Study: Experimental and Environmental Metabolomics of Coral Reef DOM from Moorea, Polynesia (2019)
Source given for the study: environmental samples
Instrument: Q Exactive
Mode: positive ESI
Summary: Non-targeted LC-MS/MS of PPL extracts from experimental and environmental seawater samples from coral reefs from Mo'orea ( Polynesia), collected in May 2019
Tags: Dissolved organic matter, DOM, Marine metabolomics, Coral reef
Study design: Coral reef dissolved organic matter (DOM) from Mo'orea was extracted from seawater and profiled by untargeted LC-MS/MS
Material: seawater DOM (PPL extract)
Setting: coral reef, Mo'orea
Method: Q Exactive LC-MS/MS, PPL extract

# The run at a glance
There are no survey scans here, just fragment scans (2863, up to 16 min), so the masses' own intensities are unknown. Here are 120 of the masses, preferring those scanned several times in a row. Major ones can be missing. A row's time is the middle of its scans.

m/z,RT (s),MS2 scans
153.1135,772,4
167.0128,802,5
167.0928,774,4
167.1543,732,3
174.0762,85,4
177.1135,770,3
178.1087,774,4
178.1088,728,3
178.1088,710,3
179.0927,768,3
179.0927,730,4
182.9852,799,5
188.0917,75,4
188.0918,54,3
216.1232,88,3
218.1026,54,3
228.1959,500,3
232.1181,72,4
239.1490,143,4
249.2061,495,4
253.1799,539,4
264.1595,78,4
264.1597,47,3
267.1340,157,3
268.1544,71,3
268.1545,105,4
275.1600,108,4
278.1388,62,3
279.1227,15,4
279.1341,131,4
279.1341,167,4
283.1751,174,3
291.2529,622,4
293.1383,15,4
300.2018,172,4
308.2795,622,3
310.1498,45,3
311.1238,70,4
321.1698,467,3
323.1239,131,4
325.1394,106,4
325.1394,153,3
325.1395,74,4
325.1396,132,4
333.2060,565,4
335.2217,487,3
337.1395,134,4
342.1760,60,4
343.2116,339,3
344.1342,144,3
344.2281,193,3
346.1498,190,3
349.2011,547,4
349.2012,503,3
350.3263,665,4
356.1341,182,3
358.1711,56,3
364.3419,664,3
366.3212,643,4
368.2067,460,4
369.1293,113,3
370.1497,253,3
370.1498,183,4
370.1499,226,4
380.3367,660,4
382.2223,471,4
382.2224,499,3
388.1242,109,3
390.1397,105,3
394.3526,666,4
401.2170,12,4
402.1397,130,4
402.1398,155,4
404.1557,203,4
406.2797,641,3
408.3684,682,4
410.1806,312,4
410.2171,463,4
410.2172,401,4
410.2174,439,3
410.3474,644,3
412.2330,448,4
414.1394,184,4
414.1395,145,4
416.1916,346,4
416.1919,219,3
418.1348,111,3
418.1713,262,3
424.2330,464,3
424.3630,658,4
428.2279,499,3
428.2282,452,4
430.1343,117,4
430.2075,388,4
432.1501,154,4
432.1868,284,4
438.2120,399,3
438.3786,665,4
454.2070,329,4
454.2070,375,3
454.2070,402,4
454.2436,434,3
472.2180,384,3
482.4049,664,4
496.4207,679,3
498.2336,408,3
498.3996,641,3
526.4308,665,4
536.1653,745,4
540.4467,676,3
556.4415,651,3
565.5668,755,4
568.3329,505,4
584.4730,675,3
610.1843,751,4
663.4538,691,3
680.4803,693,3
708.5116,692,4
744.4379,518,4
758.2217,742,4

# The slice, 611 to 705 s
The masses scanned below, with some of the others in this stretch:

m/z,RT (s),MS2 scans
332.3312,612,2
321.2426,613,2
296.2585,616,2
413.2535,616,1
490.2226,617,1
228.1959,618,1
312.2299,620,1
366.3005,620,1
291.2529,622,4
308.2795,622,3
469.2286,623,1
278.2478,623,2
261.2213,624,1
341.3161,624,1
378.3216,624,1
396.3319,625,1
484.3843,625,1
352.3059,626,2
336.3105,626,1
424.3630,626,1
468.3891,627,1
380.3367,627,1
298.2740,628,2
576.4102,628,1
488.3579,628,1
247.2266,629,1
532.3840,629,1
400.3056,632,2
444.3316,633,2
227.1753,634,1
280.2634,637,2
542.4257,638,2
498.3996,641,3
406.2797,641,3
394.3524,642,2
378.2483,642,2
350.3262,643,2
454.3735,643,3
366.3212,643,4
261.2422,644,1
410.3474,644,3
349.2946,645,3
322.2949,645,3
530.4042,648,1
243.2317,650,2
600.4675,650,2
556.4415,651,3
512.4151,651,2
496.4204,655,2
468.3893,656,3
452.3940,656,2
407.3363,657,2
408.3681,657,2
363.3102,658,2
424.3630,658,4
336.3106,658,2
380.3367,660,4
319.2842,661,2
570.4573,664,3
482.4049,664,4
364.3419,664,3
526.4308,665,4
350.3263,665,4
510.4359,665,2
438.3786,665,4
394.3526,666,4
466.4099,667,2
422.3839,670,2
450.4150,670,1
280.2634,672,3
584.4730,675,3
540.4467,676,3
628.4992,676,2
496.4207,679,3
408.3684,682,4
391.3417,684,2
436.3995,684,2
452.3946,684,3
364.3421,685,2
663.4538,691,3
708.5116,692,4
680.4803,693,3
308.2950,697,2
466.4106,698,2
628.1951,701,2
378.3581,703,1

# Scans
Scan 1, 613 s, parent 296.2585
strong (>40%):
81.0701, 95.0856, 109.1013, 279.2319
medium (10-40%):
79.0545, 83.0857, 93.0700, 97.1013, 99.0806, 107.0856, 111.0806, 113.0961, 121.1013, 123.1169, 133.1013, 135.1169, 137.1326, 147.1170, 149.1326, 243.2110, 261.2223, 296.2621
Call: Ion formula C18H34NO2+; adduct and structure open. Confidence 1.00.
Assigned peaks:
- 79.0545 = C6H7+
- 81.0701 = C6H9+
- 83.0857 = C6H11+
- 93.0700 = C7H9+
- 95.0856 = C7H11+
- 97.1013 = C7H13+
- 99.0806 = C6H11O+
- 107.0856 = C8H11+
- 109.1013 = C8H13+
- 111.0806 = C7H11O+
- 113.0961 = C7H13O+
- 121.1013 = C9H13+
- 123.1169 = C9H15+
- 133.1013 = C10H13+
- 135.1169 = C10H15+
- 137.1326 = C10H17+
- 147.1170 = C11H15+
- 149.1326 = C11H17+
- 243.2110 = C18H27+
- 261.2223 = C18H29O+
- 279.2319 = C18H31O2+

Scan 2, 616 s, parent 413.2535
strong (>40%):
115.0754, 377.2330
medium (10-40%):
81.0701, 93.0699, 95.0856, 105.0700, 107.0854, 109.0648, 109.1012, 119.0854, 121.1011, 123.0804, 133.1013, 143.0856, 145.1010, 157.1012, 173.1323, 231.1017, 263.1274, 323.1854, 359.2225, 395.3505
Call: C22H37O7+; most likely C22H36O7 as [M+H]+. No structure assigned. Confidence 0.85.
Assigned peaks:
- 81.0701 = C6H9+
- 93.0699 = C7H9+
- 95.0856 = C7H11+
- 105.0700 = C8H9+
- 107.0854 = C8H11+
- 109.0648 = C7H9O+
- 109.1012 = C8H13+
- 115.0754 = C6H11O2+
- 119.0854 = C9H11+
- 121.1011 = C9H13+
- 123.0804 = C8H11O+
- 133.1013 = C10H13+
- 143.0856 = C11H11+
- 145.1010 = C11H13+
- 157.1012 = C12H13+
- 173.1323 = C13H17+
- 323.1854 = C18H27O5+
- 359.2225 = C22H31O4+
- 377.2330 = C22H33O5+

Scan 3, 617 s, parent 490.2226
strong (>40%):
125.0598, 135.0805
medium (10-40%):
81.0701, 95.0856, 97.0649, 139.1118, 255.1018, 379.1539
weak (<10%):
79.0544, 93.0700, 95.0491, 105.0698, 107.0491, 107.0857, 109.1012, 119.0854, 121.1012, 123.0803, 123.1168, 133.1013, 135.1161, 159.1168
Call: C29H32NO6+; most likely C29H28O6 as [M+NH4]+. No structure assigned. Confidence 0.96.
Assigned peaks:
- 79.0544 = C6H7+
- 81.0701 = C6H9+
- 93.0700 = C7H9+
- 95.0491 = C6H7O+
- 95.0856 = C7H11+
- 97.0649 = C6H9O+
- 105.0698 = C8H9+
- 107.0491 = C7H7O+
- 107.0857 = C8H11+
- 109.1012 = C8H13+
- 119.0854 = C9H11+
- 121.1012 = C9H13+
- 123.0803 = C8H11O+
- 123.1168 = C9H15+
- 125.0598 = C7H9O2+
- 133.1013 = C10H13+
- 135.0805 = C9H11O+
- 135.1161 = C10H15+
- 139.1118 = C9H15O+
- 159.1168 = C12H15+
- 255.1018 = C16H15O3+
- 379.1539 = C23H23O5+

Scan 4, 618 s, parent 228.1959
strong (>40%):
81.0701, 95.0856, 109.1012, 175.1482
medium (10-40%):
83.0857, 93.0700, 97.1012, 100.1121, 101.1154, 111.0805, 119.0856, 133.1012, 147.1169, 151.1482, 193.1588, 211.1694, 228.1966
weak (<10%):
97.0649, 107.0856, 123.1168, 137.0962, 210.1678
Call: Ion formula C13H26NO2+; adduct and structure open. Confidence 1.00.
Assigned peaks:
- 81.0701 = C6H9+
- 83.0857 = C6H11+
- 93.0700 = C7H9+
- 95.0856 = C7H11+
- 97.0649 = C6H9O+
- 97.1012 = C7H13+
- 100.1121 = C6H14N+
- 107.0856 = C8H11+
- 109.1012 = C8H13+
- 111.0805 = C7H11O+
- 119.0856 = C9H11+
- 123.1168 = C9H15+
- 133.1012 = C10H13+
- 147.1169 = C11H15+
- 151.1482 = C11H19+
- 175.1482 = C13H19+
- 193.1588 = C13H21O+
- 211.1694 = C13H23O2+
- 228.1966 = C13H26NO2+ (precursor)

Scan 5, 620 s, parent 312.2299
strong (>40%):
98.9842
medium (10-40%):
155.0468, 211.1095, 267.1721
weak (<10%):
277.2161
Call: C14H35NO4P+; most likely C14H31O4P as [M+NH4]+. No structure assigned. Confidence 0.72.
Possible structures for C14H31O4P [M+NH4]+ (probability):
- dibutyl hexyl phosphate, CCCCCCOP(=O)(OCCCC)OCCCC 11%
- butyl ethyl octyl phosphate, CCCCCCCCOP(=O)(OCC)OCCCC 4%
- none of these 85%
Assigned peaks:
- 98.9842 = H4O4P+
- 155.0468 = C4H12O4P+
- 211.1095 = C8H20O4P+
- 267.1721 = C12H28O4P+

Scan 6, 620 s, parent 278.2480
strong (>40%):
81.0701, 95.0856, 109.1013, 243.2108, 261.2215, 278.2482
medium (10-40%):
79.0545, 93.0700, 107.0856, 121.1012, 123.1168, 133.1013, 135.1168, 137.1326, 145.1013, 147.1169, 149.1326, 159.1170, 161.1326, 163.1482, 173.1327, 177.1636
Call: Ion formula C18H32NO+; adduct and structure open. Confidence 0.96.
Assigned peaks:
- 79.0545 = C6H7+
- 81.0701 = C6H9+
- 93.0700 = C7H9+
- 95.0856 = C7H11+
- 107.0856 = C8H11+
- 109.1013 = C8H13+
- 121.1012 = C9H13+
- 123.1168 = C9H15+
- 133.1013 = C10H13+
- 135.1168 = C10H15+
- 137.1326 = C10H17+
- 145.1013 = C11H13+
- 147.1169 = C11H15+
- 149.1326 = C11H17+
- 161.1326 = C12H17+
- 163.1482 = C12H19+
- 177.1636 = C13H21+
- 243.2108 = C18H27+
- 261.2215 = C18H29O+
- 278.2482 = C18H32NO+ (precursor)

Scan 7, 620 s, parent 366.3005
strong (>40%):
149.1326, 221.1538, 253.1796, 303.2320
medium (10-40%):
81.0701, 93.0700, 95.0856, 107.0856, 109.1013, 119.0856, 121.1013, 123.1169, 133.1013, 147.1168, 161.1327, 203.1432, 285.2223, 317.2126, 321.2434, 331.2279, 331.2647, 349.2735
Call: C22H40NO3+; most likely C22H36O3 as [M+NH4]+. No structure assigned. Confidence 0.72.
Assigned peaks:
- 81.0701 = C6H9+
- 93.0700 = C7H9+
- 95.0856 = C7H11+
- 107.0856 = C8H11+
- 109.1013 = C8H13+
- 119.0856 = C9H11+
- 121.1013 = C9H13+
- 123.1169 = C9H15+
- 133.1013 = C10H13+
- 147.1168 = C11H15+
- 149.1326 = C11H17+
- 161.1327 = C12H17+
- 221.1538 = C14H21O2+
- 253.1796 = C15H25O3+
- 285.2223 = C20H29O+
- 303.2320 = C20H31O2+
- 321.2434 = C20H33O3+
- 349.2735 = C22H37O3+

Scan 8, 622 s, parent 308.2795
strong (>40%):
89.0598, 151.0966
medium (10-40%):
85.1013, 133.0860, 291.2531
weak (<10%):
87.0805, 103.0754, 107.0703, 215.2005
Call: [M+NH4]+ of C16H34O4; a weak lead is 2-[2-(2-decoxyethoxy)ethoxy]ethanol, CCCCCCCCCCOCCOCCOCCO or something close to it. Confidence 0.56. Likely class: Organooxygen compounds.
Assigned peaks:
- 85.1013 = C6H13+
- 103.0754 = C5H11O2+
- 107.0703 = C4H11O3+
- 151.0966 = C6H15O4+
- 215.2005 = C13H27O2+
- 291.2531 = C16H35O4+

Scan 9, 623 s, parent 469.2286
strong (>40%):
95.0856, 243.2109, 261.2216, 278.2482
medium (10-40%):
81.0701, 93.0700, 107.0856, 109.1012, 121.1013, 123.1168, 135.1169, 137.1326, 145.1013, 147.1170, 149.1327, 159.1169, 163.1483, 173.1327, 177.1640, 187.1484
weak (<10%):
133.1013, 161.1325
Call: Fragments with one fitting formula: 173.1327 C13H17+, 163.1483 C12H19+, 161.1325 C12H17+, 159.1169 C12H15+, 149.1327 C11H17+, 147.1170 C11H15+, 145.1013 C11H13+, 137.1326 C10H17+, 135.1169 C10H15+, 133.1013 C10H13+, 123.1168 C9H15+, 121.1013 C9H13+, 109.1012 C8H13+, 107.0856 C8H11+, 95.0856 C7H11+, 93.0700 C7H9+, 81.0701 C6H9+. Tentative formulas, best first: C21H33N4O8+, score 0.12. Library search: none.

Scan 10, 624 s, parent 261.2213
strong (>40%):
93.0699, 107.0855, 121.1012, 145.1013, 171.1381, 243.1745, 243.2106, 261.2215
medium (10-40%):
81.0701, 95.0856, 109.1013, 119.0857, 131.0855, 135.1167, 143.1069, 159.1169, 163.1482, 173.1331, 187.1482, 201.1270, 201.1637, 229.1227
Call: Ion formula C18H29O+; adduct and structure open. Confidence 1.00.
Assigned peaks:
- 81.0701 = C6H9+
- 93.0699 = C7H9+
- 95.0856 = C7H11+
- 107.0855 = C8H11+
- 109.1013 = C8H13+
- 119.0857 = C9H11+
- 121.1012 = C9H13+
- 131.0855 = C10H11+
- 135.1167 = C10H15+
- 145.1013 = C11H13+
- 159.1169 = C12H15+
- 163.1482 = C12H19+
- 173.1331 = C13H17+
- 187.1482 = C14H19+
- 201.1637 = C15H21+
- 243.2106 = C18H27+
- 261.2215 = C18H29O+ (precursor)

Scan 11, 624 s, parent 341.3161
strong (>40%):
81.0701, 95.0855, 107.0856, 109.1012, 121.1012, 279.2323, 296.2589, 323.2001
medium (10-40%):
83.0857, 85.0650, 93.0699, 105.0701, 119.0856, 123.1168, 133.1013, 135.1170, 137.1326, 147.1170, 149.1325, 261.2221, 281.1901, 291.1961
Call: Ion formula C20H41N2O2+; adduct and structure open. This ion alone may not settle the call. Confidence 0.93.
Assigned peaks:
- 81.0701 = C6H9+
- 83.0857 = C6H11+
- 85.0650 = C5H9O+
- 93.0699 = C7H9+
- 95.0855 = C7H11+
- 105.0701 = C8H9+
- 107.0856 = C8H11+
- 109.1012 = C8H13+
- 119.0856 = C9H11+
- 121.1012 = C9H13+
- 123.1168 = C9H15+
- 133.1013 = C10H13+
- 135.1170 = C10H15+
- 137.1326 = C10H17+
- 147.1170 = C11H15+
- 149.1325 = C11H17+
- 296.2589 = C18H34NO2+

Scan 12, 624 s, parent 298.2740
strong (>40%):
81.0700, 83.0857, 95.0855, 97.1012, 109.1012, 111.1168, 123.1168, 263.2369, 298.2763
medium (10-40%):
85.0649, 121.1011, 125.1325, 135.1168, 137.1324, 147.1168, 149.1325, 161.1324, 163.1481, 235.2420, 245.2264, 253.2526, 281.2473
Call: Ion formula C18H36NO2+; adduct and structure open. Confidence 1.00.
Assigned peaks:
- 81.0700 = C6H9+
- 83.0857 = C6H11+
- 85.0649 = C5H9O+
- 95.0855 = C7H11+
- 97.1012 = C7H13+
- 109.1012 = C8H13+
- 111.1168 = C8H15+
- 121.1011 = C9H13+
- 123.1168 = C9H15+
- 125.1325 = C9H17+
- 135.1168 = C10H15+
- 137.1324 = C10H17+
- 147.1168 = C11H15+
- 149.1325 = C11H17+
- 161.1324 = C12H17+
- 163.1481 = C12H19+
- 235.2420 = C17H31+
- 245.2264 = C18H29+
- 253.2526 = C17H33O+
- 263.2369 = C18H31O+
- 281.2473 = C18H33O2+
- 298.2763 = C18H36NO2+ (precursor)

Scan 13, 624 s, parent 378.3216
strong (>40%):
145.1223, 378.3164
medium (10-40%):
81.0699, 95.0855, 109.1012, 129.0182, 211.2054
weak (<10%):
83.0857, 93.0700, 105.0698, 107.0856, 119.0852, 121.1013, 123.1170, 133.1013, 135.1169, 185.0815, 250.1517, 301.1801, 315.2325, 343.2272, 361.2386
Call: Tentative formulas, best first: C20H44NO5+, score 0.52. Assuming C20H44NO5+: assigned product ions: 145.1223 C8H17O2+, 135.1169 C10H15+, 133.1013 C10H13+, 123.1170 C9H15+, 121.1013 C9H13+, 119.0852 C9H11+, 109.1012 C8H13+, 107.0856 C8H11+, 105.0698 C8H9+, 95.0855 C7H11+, 93.0700 C7H9+, 83.0857 C6H11+, 81.0699 C6H9+. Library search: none.

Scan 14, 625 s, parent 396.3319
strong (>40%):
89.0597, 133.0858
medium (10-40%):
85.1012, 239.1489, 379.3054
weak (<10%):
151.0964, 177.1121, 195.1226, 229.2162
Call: [M+NH4]+ of C20H42O6; a weak lead is 2-[2-[2-[2-(2-decoxyethoxy)ethoxy]ethoxy]ethoxy]ethanol, CCCCCCCCCCOCCOCCOCCOCCOCCO or something close to it. Confidence 0.51. Likely class: Organooxygen compounds.
Assigned peaks:
- 85.1012 = C6H13+
- 89.0597 = C4H9O2+
- 133.0858 = C6H13O3+
- 151.0964 = C6H15O4+
- 177.1121 = C8H17O4+
- 239.1489 = C10H23O6+
- 379.3054 = C20H43O6+

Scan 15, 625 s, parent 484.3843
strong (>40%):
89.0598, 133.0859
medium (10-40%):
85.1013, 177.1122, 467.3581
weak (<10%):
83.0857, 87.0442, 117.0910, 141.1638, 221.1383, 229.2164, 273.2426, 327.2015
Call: [M+NH4]+ of C24H50O8; a weak lead is CCCCCCCCCCOCCOCCOCCOCCOCCOCCOCCO or something close to it. Confidence 0.66.
Assigned peaks:
- 85.1013 = C6H13+
- 89.0598 = C4H9O2+
- 117.0910 = C6H13O2+
- 133.0859 = C6H13O3+
- 177.1122 = C8H17O4+
- 229.2164 = C14H29O2+
- 327.2015 = C14H31O8+
- 467.3581 = C24H51O8+

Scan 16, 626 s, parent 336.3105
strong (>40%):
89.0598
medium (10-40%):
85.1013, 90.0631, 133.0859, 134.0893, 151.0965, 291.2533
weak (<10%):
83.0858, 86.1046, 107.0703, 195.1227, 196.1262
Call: [M+NH4]+ of C18H38O4; probably Triethylene Glycol Monododecyl Ether, CCCCCCCCCCCCOCCOCCOCCO or a near isomer. Confidence 0.78.
Possible structures for C18H38O4 [M+NH4]+ (probability):
- Triethylene Glycol Monododecyl Ether, CCCCCCCCCCCCOCCOCCOCCO 31%
- none of these 69%
Assigned peaks:
- 85.1013 = C6H13+
- 107.0703 = C4H11O3+
- 151.0965 = C6H15O4+
- 291.2533 = C16H35O4+

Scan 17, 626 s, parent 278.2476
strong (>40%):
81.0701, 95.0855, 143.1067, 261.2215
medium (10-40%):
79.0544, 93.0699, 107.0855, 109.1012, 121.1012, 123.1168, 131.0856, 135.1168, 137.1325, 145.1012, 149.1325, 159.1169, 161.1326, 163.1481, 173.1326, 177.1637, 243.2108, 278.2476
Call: Ion formula C18H32NO+; adduct and structure open. Confidence 0.96.
Assigned peaks:
- 79.0544 = C6H7+
- 81.0701 = C6H9+
- 93.0699 = C7H9+
- 95.0855 = C7H11+
- 107.0855 = C8H11+
- 109.1012 = C8H13+
- 121.1012 = C9H13+
- 123.1168 = C9H15+
- 131.0856 = C10H11+
- 135.1168 = C10H15+
- 137.1325 = C10H17+
- 145.1012 = C11H13+
- 149.1325 = C11H17+
- 161.1326 = C12H17+
- 163.1481 = C12H19+
- 177.1637 = C13H21+
- 243.2108 = C18H27+
- 261.2215 = C18H29O+
- 278.2476 = C18H32NO+ (precursor)

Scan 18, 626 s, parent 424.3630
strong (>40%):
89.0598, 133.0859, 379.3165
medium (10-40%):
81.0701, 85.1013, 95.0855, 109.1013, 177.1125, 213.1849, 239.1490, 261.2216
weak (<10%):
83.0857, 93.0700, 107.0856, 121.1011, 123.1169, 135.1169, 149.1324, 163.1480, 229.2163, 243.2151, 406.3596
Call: [M+NH4]+ of C22H46O6; probably Laureth-5, CCCCCCCCCCCCOCCOCCOCCOCCOCCO or a near isomer. Confidence 0.74.
Possible structures for C22H46O6 [M+NH4]+ (probability):
- Laureth-5, CCCCCCCCCCCCOCCOCCOCCOCCOCCO 43%
- CCCCCCCCCCCCC(O)COCCOCCOCCOCCO 3%
- none of these 54%
Assigned peaks:
- 81.0701 = C6H9+
- 83.0857 = C6H11+
- 85.1013 = C6H13+
- 93.0700 = C7H9+
- 95.0855 = C7H11+
- 107.0856 = C8H11+
- 109.1013 = C8H13+
- 121.1011 = C9H13+
- 123.1169 = C9H15+
- 135.1169 = C10H15+
- 149.1324 = C11H17+
- 163.1480 = C12H19+
- 213.1849 = C13H25O2+
- 229.2163 = C14H29O2+
- 239.1490 = C10H23O6+

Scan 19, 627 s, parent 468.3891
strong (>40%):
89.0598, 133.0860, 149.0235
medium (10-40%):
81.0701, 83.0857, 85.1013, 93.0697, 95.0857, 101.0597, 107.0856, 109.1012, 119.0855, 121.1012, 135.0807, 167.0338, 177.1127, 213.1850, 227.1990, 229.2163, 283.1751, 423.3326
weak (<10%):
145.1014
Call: C24H54NO7+; most likely C24H50O7 as [M+NH4]+. No structure assigned. Confidence 0.77. Likely class: Organooxygen compounds. A better scan would help confirm this.
Possible structures for C24H50O7 [M+NH4]+ (probability):
- Hexaethylene glycol monododecyl ether, CCCCCCCCCCCCOCCOCCOCCOCCOCCOCCO 30%
- CCCCCCCCCCC(C)OCCOCCOCCOCCOCCOCCO (in silico) 4%
- none of these 66%
Assigned peaks:
- 81.0701 = C6H9+
- 83.0857 = C6H11+
- 85.1013 = C6H13+
- 93.0697 = C7H9+
- 95.0857 = C7H11+
- 101.0597 = C5H9O2+
- 107.0856 = C8H11+
- 109.1012 = C8H13+
- 119.0855 = C9H11+
- 121.1012 = C9H13+
- 135.0807 = C9H11O+
- 145.1014 = C11H13+
- 213.1850 = C13H25O2+
- 229.2163 = C14H29O2+
- 283.1751 = C12H27O7+
- 423.3326 = C22H47O7+

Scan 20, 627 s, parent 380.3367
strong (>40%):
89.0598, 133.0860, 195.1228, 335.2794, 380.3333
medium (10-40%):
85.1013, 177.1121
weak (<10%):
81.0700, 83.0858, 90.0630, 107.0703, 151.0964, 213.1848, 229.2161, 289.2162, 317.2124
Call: Mass differences fit C2H7N to 335.2794. Fragments with one fitting formula: 151.0964 C6H15O4+, 133.0860 C6H13O3+, 107.0703 C4H11O3+, 89.0598 C4H9O2+, 85.1013 C6H13+. Possible markers: 133.0860 (polyethylene glycol unit), 89.0598 (polyethylene glycol unit). Formula: undetermined. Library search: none.

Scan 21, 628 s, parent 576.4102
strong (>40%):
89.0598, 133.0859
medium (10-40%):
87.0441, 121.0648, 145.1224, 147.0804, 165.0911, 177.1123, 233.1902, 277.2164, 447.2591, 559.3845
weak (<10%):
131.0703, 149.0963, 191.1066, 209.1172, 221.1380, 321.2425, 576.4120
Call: [M+NH4]+ of C30H54O9; best candidate, uncertain: Anapoe-X-114, CC(C)(C)CC(C)(C)c1ccc(OCCOCCOCCOCCOCCOCCOCCOCCO)cc1. Confidence 0.53.
Possible structures for C30H54O9 [M+NH4]+ (probability):
- Anapoe-X-114, CC(C)(C)CC(C)(C)c1ccc(OCCOCCOCCOCCOCCOCCOCCOCCO)cc1 53%
- CCCCCCCCc1ccc(OCCOCCOCCOCCOCCOCCOCCOCCO)cc1 11%
- none of these 36%
Assigned peaks:
- 87.0441 = C4H7O2+
- 89.0598 = C4H9O2+
- 121.0648 = C8H9O+
- 131.0703 = C6H11O3+
- 133.0859 = C6H13O3+
- 145.1224 = C8H17O2+
- 147.0804 = C10H11O+
- 149.0963 = C10H13O+
- 165.0911 = C10H13O2+
- 177.1123 = C8H17O4+
- 209.1172 = C12H17O3+
- 233.1902 = C16H25O+
- 277.2164 = C18H29O2+
- 447.2591 = C22H39O9+
- 559.3845 = C30H55O9+
- 576.4120 = C30H58NO9+ (precursor)

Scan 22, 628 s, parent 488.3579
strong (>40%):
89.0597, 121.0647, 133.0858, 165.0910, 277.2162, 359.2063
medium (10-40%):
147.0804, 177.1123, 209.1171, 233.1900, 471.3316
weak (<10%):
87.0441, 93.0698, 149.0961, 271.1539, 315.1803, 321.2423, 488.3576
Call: Likely CC(C)(C)CC(C)(C)c1ccc(OCCOCCOCCOCCOCCOCCO)cc1 (C26H46O7, [M+NH4]+). Confidence 0.78. Likely class: Benzene and substituted derivatives.
Possible structures for C26H46O7 [M+NH4]+ (probability):
- CC(C)(C)CC(C)(C)c1ccc(OCCOCCOCCOCCOCCOCCO)cc1 78%
- none of these 22%
Assigned peaks:
- 87.0441 = C4H7O2+
- 93.0698 = C7H9+
- 121.0647 = C8H9O+
- 147.0804 = C10H11O+
- 149.0961 = C10H13O+
- 165.0910 = C10H13O2+
- 209.1171 = C12H17O3+
- 233.1900 = C16H25O+ from *CCOc1ccc(C(C)(C)CC(C)(C)C)cc1
- 271.1539 = C14H23O5+
- 315.1803 = C16H27O6+
- 359.2063 = C18H31O7+ from *c1ccc(OCCOCCOCCOCCOCCOCCO)cc1
- 471.3316 = C26H47O7+
- 488.3576 = C26H50NO7+ (precursor)

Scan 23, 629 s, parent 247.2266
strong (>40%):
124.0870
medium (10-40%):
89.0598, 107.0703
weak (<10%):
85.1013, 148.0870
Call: Best ion formula, uncertain: C14H31O3+. A better scan would help confirm this.

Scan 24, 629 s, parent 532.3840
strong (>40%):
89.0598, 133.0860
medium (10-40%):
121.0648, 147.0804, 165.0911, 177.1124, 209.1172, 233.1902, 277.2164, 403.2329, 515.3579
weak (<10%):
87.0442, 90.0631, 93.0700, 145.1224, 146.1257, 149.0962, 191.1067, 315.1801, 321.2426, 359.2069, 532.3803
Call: Likely CC(C)(C)CC(C)(C)c1ccc(OCCOCCOCCOCCOCCOCCOCCO)cc1 (C28H50O8, [M+NH4]+). Confidence 0.72.
Possible structures for C28H50O8 [M+NH4]+ (probability):
- CC(C)(C)CC(C)(C)c1ccc(OCCOCCOCCOCCOCCOCCOCCO)cc1 72%
- none of these 28%
Assigned peaks:
- 87.0442 = C4H7O2+
- 121.0648 = C8H9O+
- 145.1224 = C8H17O2+
- 147.0804 = C10H11O+
- 149.0962 = C10H13O+
- 165.0911 = C10H13O2+
- 209.1172 = C12H17O3+
- 233.1902 = C16H25O+ from *CCOc1ccc(C(C)(C)CC(C)(C)C)cc1
- 277.2164 = C18H29O2+ from *CCOCCOc1ccc(C(C)(C)CC(C)(C)C)cc1
- 403.2329 = C20H35O8+ from *c1ccc(OCCOCCOCCOCCOCCOCCOCCO)cc1
- 515.3579 = C28H51O8+
- 532.3803 = C28H54NO8+ (precursor)

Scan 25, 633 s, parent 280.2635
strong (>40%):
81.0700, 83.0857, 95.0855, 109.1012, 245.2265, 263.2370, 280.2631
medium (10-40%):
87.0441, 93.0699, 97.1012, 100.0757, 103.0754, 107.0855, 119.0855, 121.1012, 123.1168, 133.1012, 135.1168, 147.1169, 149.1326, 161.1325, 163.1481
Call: Ion formula C18H34NO+; adduct and structure open. Confidence 0.99.
Assigned peaks:
- 81.0700 = C6H9+
- 83.0857 = C6H11+
- 93.0699 = C7H9+
- 95.0855 = C7H11+
- 97.1012 = C7H13+
- 100.0757 = C5H10NO+
- 107.0855 = C8H11+
- 109.1012 = C8H13+
- 119.0855 = C9H11+
- 121.1012 = C9H13+
- 123.1168 = C9H15+
- 133.1012 = C10H13+
- 135.1168 = C10H15+
- 147.1169 = C11H15+
- 149.1326 = C11H17+
- 163.1481 = C12H19+
- 245.2265 = C18H29+
- 263.2370 = C18H31O+
- 280.2631 = C18H34NO+ (precursor)

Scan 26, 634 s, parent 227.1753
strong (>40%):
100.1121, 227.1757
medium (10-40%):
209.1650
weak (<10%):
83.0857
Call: Ion formula C12H23N2O2+; adduct and structure open. Confidence 1.00.
Assigned peaks:
- 83.0857 = C6H11+
- 100.1121 = C6H14N+
- 209.1650 = C12H21N2O+
- 227.1757 = C12H23N2O2+ (precursor)

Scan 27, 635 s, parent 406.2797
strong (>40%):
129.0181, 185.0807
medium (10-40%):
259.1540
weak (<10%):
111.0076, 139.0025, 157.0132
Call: C20H40NO7+; most likely C20H36O7 as [M+NH4]+. No structure assigned. Confidence 0.99.
Possible structures for C20H36O7 [M+NH4]+ (probability):
- CCCCCCOC(=O)C(O)(CC(=O)OCCCC)CC(=O)OCCCC 28%
- CCCCCCOC(=O)CC(O)(CC(=O)OCCCC)C(=O)OCCCC (in silico) 15%
- tributyl 2-ethoxypropane-1,2,3-tricarboxylate, CCCCOC(=O)CC(CC(=O)OCCCC)(OCC)C(=O)OCCCC 4%
- none of these 53%
Assigned peaks:
- 111.0076 = C5H3O3+
- 129.0181 = C5H5O4+
- 157.0132 = C6H5O5+
- 185.0807 = C9H13O4+
- 259.1540 = C13H23O5+

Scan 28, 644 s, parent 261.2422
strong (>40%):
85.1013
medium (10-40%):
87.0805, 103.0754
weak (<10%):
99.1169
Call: C15H33O3+; most likely C15H32O3 as [M+H]+. No structure assigned. Confidence 0.89.
Possible structures for C15H32O3 [M+H]+ (probability):
- CCCCCCCCCCOCCOCC(C)O (in silico) 12%
- none of these 88%
Assigned peaks:
- 85.1013 = C6H13+
- 87.0805 = C5H11O+
- 99.1169 = C7H15+
- 103.0754 = C5H11O2+

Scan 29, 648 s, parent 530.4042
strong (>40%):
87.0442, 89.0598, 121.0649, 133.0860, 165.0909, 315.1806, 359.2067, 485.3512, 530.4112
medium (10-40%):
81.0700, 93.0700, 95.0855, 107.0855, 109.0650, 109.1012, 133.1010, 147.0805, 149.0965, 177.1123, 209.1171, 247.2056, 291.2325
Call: Tentative formulas, best first: C29H56NO7+, score 0.52. Assuming C29H56NO7+: fragments: 359.2067 C18H31O7+, 315.1806 C16H27O6+, 291.2325 C19H31O2+, 247.2056 C17H27O+, 209.1171 C12H17O3+, 165.0909 C10H13O2+, 149.0965 C10H13O+, 147.0805 C10H11O+, 133.1010 C10H13+, 121.0649 C8H9O+, 109.1012 C8H13+, 109.0650 C7H9O+, 107.0855 C8H11+, 95.0855 C7H11+, 93.0700 C7H9+, 87.0442 C4H7O2+, 81.0700 C6H9+. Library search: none.

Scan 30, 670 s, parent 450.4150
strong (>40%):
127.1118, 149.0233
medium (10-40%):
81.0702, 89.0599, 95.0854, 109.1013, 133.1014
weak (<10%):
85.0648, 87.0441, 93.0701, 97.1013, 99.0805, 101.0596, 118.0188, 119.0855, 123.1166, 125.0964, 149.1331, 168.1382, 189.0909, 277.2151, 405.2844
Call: Fragments with one fitting formula: 168.1382 C10H18NO+, 149.1331 C11H17+, 133.1014 C10H13+, 127.1118 C8H15O+, 125.0964 C8H13O+, 123.1166 C9H15+, 119.0855 C9H11+, 109.1013 C8H13+, 101.0596 C5H9O2+, 99.0805 C6H11O+, 97.1013 C7H13+, 95.0854 C7H11+, 93.0701 C7H9+, 89.0599 C4H9O2+, 87.0441 C4H7O2+, 85.0648 C5H9O+, 81.0702 C6H9+. Formula: undetermined. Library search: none.

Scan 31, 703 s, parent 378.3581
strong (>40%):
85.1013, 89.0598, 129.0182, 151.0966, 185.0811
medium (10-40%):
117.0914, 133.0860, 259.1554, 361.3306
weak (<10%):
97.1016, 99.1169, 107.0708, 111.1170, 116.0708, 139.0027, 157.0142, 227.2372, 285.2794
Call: C21H48NO4+; most likely C21H44O4 as [M+NH4]+. No structure assigned. Confidence 0.94. Likely class: Organooxygen compounds.
Possible structures for C21H44O4 [M+NH4]+ (probability):
- 2-[2-(2-pentadecoxyethoxy)ethoxy]ethanol, CCCCCCCCCCCCCCCOCCOCCOCCO 46%
- none of these 54%
Assigned peaks:
- 85.1013 = C6H13+
- 97.1016 = C7H13+
- 99.1169 = C7H15+
- 107.0708 = C4H11O3+
- 111.1170 = C8H15+
- 117.0914 = C6H13O2+
- 151.0966 = C6H15O4+
- 285.2794 = C18H37O2+
- 361.3306 = C21H45O4+

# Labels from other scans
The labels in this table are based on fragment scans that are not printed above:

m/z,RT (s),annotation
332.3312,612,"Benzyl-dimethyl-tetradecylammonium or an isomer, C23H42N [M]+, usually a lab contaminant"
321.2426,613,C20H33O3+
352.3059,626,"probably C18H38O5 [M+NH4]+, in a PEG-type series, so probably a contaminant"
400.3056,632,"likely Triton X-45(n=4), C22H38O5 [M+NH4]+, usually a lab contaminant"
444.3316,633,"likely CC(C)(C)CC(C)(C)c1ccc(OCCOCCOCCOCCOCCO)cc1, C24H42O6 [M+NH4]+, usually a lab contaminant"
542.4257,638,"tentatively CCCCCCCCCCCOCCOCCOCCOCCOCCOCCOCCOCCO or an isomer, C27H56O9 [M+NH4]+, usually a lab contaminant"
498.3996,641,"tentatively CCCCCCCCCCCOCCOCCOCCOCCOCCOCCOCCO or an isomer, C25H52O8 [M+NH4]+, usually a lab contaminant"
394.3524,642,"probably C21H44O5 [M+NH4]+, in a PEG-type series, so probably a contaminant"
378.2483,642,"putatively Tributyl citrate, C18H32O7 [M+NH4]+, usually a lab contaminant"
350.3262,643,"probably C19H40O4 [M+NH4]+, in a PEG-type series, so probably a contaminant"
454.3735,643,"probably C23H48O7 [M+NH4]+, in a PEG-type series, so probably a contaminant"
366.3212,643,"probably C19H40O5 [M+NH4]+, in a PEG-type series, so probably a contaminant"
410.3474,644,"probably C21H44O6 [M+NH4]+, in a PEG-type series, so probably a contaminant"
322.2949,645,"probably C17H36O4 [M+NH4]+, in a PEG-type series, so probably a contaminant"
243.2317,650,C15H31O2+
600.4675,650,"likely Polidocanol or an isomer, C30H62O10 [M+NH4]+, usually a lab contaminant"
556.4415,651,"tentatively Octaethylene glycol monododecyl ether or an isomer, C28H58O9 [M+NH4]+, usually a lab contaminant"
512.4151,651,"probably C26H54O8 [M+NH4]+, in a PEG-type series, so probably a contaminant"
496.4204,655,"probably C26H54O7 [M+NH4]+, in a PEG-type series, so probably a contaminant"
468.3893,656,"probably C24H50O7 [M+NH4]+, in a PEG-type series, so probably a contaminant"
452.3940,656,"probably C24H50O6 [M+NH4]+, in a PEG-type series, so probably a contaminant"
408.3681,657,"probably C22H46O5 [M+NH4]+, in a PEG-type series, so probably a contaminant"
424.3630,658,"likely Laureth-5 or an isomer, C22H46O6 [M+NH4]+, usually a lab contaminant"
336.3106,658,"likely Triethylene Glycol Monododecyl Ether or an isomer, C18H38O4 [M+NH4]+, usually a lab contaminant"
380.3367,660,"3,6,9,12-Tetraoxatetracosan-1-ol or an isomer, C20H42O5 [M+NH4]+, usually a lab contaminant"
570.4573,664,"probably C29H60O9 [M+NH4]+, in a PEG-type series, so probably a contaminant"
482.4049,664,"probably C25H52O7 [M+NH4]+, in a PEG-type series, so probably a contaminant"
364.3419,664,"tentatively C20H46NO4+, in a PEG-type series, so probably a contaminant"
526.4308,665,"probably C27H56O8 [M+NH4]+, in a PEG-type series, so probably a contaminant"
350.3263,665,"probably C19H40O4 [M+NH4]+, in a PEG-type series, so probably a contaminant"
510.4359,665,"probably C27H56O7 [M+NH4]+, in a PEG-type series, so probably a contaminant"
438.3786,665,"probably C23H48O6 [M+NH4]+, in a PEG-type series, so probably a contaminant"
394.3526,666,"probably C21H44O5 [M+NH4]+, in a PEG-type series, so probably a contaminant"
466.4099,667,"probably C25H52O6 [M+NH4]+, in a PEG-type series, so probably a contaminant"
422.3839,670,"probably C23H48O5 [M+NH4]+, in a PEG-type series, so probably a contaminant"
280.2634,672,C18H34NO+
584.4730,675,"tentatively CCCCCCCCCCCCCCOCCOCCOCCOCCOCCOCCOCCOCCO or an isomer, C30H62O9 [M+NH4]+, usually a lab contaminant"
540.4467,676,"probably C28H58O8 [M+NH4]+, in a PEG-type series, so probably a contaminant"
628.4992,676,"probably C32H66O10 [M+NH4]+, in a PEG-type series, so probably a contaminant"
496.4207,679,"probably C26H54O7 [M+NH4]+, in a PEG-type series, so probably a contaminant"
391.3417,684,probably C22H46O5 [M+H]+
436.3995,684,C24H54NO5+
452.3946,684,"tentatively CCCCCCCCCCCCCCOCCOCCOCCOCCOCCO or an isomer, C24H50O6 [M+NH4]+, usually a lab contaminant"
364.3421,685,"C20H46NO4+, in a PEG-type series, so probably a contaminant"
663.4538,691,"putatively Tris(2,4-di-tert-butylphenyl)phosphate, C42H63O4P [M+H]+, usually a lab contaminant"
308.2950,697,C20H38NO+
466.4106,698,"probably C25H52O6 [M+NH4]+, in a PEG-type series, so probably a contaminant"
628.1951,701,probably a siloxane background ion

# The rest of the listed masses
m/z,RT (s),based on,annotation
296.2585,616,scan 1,C18H34NO2+
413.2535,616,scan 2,probably C22H36O7 [M+H]+
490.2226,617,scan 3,probably C29H28O6 [M+NH4]+
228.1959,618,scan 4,C13H26NO2+
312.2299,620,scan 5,probably C14H31O4P [M+NH4]+
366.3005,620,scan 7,probably C22H36O3 [M+NH4]+
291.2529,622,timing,"probably [M+H]+ of the molecule that gives 308.2795 (tentatively 2-[2-(2-decoxyethoxy)ethoxy]ethanol or an isomer), usually a lab contaminant"
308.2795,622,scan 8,"tentatively 2-[2-(2-decoxyethoxy)ethoxy]ethanol or an isomer, C16H34O4 [M+NH4]+, usually a lab contaminant"
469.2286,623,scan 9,not assigned
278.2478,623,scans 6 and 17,C18H32NO+
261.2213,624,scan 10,C18H29O+
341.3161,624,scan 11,probably C20H41N2O2+
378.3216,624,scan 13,not assigned
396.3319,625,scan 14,"tentatively 2-[2-[2-[2-(2-decoxyethoxy)ethoxy]ethoxy]ethoxy]ethanol or an isomer, C20H42O6 [M+NH4]+, usually a lab contaminant"
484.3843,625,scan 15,"tentatively CCCCCCCCCCOCCOCCOCCOCCOCCOCCOCCO or an isomer, C24H50O8 [M+NH4]+, usually a lab contaminant"
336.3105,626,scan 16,"likely Triethylene Glycol Monododecyl Ether or an isomer, C18H38O4 [M+NH4]+, usually a lab contaminant"
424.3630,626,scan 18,"likely Laureth-5 or an isomer, C22H46O6 [M+NH4]+, usually a lab contaminant"
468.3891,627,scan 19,"probably C24H50O7 [M+NH4]+, in a PEG-type series, so probably a contaminant"
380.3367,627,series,"likely a PEG-type polymer or detergent, one of a series 44.026 Da apart in neutral mass"
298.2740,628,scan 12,C18H36NO2+
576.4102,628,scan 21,"tentatively Anapoe-X-114, C30H54O9 [M+NH4]+, usually a lab contaminant"
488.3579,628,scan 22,"likely CC(C)(C)CC(C)(C)c1ccc(OCCOCCOCCOCCOCCOCCO)cc1, C26H46O7 [M+NH4]+, usually a lab contaminant"
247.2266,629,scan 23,tentatively C14H31O3+
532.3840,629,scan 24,"likely CC(C)(C)CC(C)(C)c1ccc(OCCOCCOCCOCCOCCOCCOCCO)cc1, C28H50O8 [M+NH4]+, usually a lab contaminant"
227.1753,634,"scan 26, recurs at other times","C12H23N2O2+ (perhaps background, or a peak's tail)"
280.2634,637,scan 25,C18H34NO+
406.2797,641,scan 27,probably C20H36O7 [M+NH4]+
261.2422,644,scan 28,"probably C15H32O3 [M+H]+, in a PEG-type series, so probably a contaminant"
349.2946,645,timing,"probably [M+H]+ of the molecule that gives 366.3212 (C19H40O5), in a PEG-type series, so probably a contaminant"
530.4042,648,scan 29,not assigned
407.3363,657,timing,"probably [M+H]+ of the molecule that gives 424.3630 (likely Laureth-5 or an isomer), usually a lab contaminant"
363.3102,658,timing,"probably [M+H]+ of the molecule that gives 380.3367 (3,6,9,12-Tetraoxatetracosan-1-ol or an isomer), usually a lab contaminant"
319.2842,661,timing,"probably [M+H]+ of the molecule that gives 336.3106 (likely Triethylene Glycol Monododecyl Ether or an isomer), usually a lab contaminant"
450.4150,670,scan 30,not assigned
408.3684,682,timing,probably [M+NH4]+ of the molecule that gives 391.3417 (C22H46O5)
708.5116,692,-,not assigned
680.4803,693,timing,"probably [M+NH4]+ of the molecule that gives 663.4538 (putatively Tris(2,4-di-tert-butylphenyl)phosphate), usually a lab contaminant"
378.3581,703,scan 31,"probably C21H44O4 [M+NH4]+, in a PEG-type series, so probably a contaminant"

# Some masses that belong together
- At 622 s, 2 masses probably come from one molecule, tentatively 2-[2-(2-decoxyethoxy)ethoxy]ethanol or an isomer (C16H34O4), usually a lab contaminant: 308.2795 [M+NH4]+ and 291.2529 [M+H]+.
- At 643 s, 2 masses probably come from one molecule, C19H40O5, in a PEG-type series, so probably a contaminant: 366.3212 [M+NH4]+ and 349.2946 [M+H]+.
- At 658 s, 2 masses probably come from one molecule, likely Laureth-5 or an isomer (C22H46O6), usually a lab contaminant: 424.3630 [M+NH4]+ and 407.3363 [M+H]+.
- At 658 s, 2 masses probably come from one molecule, likely Triethylene Glycol Monododecyl Ether or an isomer (C18H38O4), usually a lab contaminant: 336.3106 [M+NH4]+ and 319.2842 [M+H]+.
- At 660 s, 2 masses probably come from one molecule, 3,6,9,12-Tetraoxatetracosan-1-ol or an isomer (C20H42O5), usually a lab contaminant: 380.3367 [M+NH4]+ and 363.3102 [M+H]+.
- At 684 s, 2 masses probably come from one molecule, C22H46O5: 391.3417 [M+H]+ and 408.3684 [M+NH4]+.
- At 691 s, 2 masses probably come from one molecule, putatively Tris(2,4-di-tert-butylphenyl)phosphate (C42H63O4P), usually a lab contaminant: 663.4538 [M+H]+ and 680.4803 [M+NH4]+.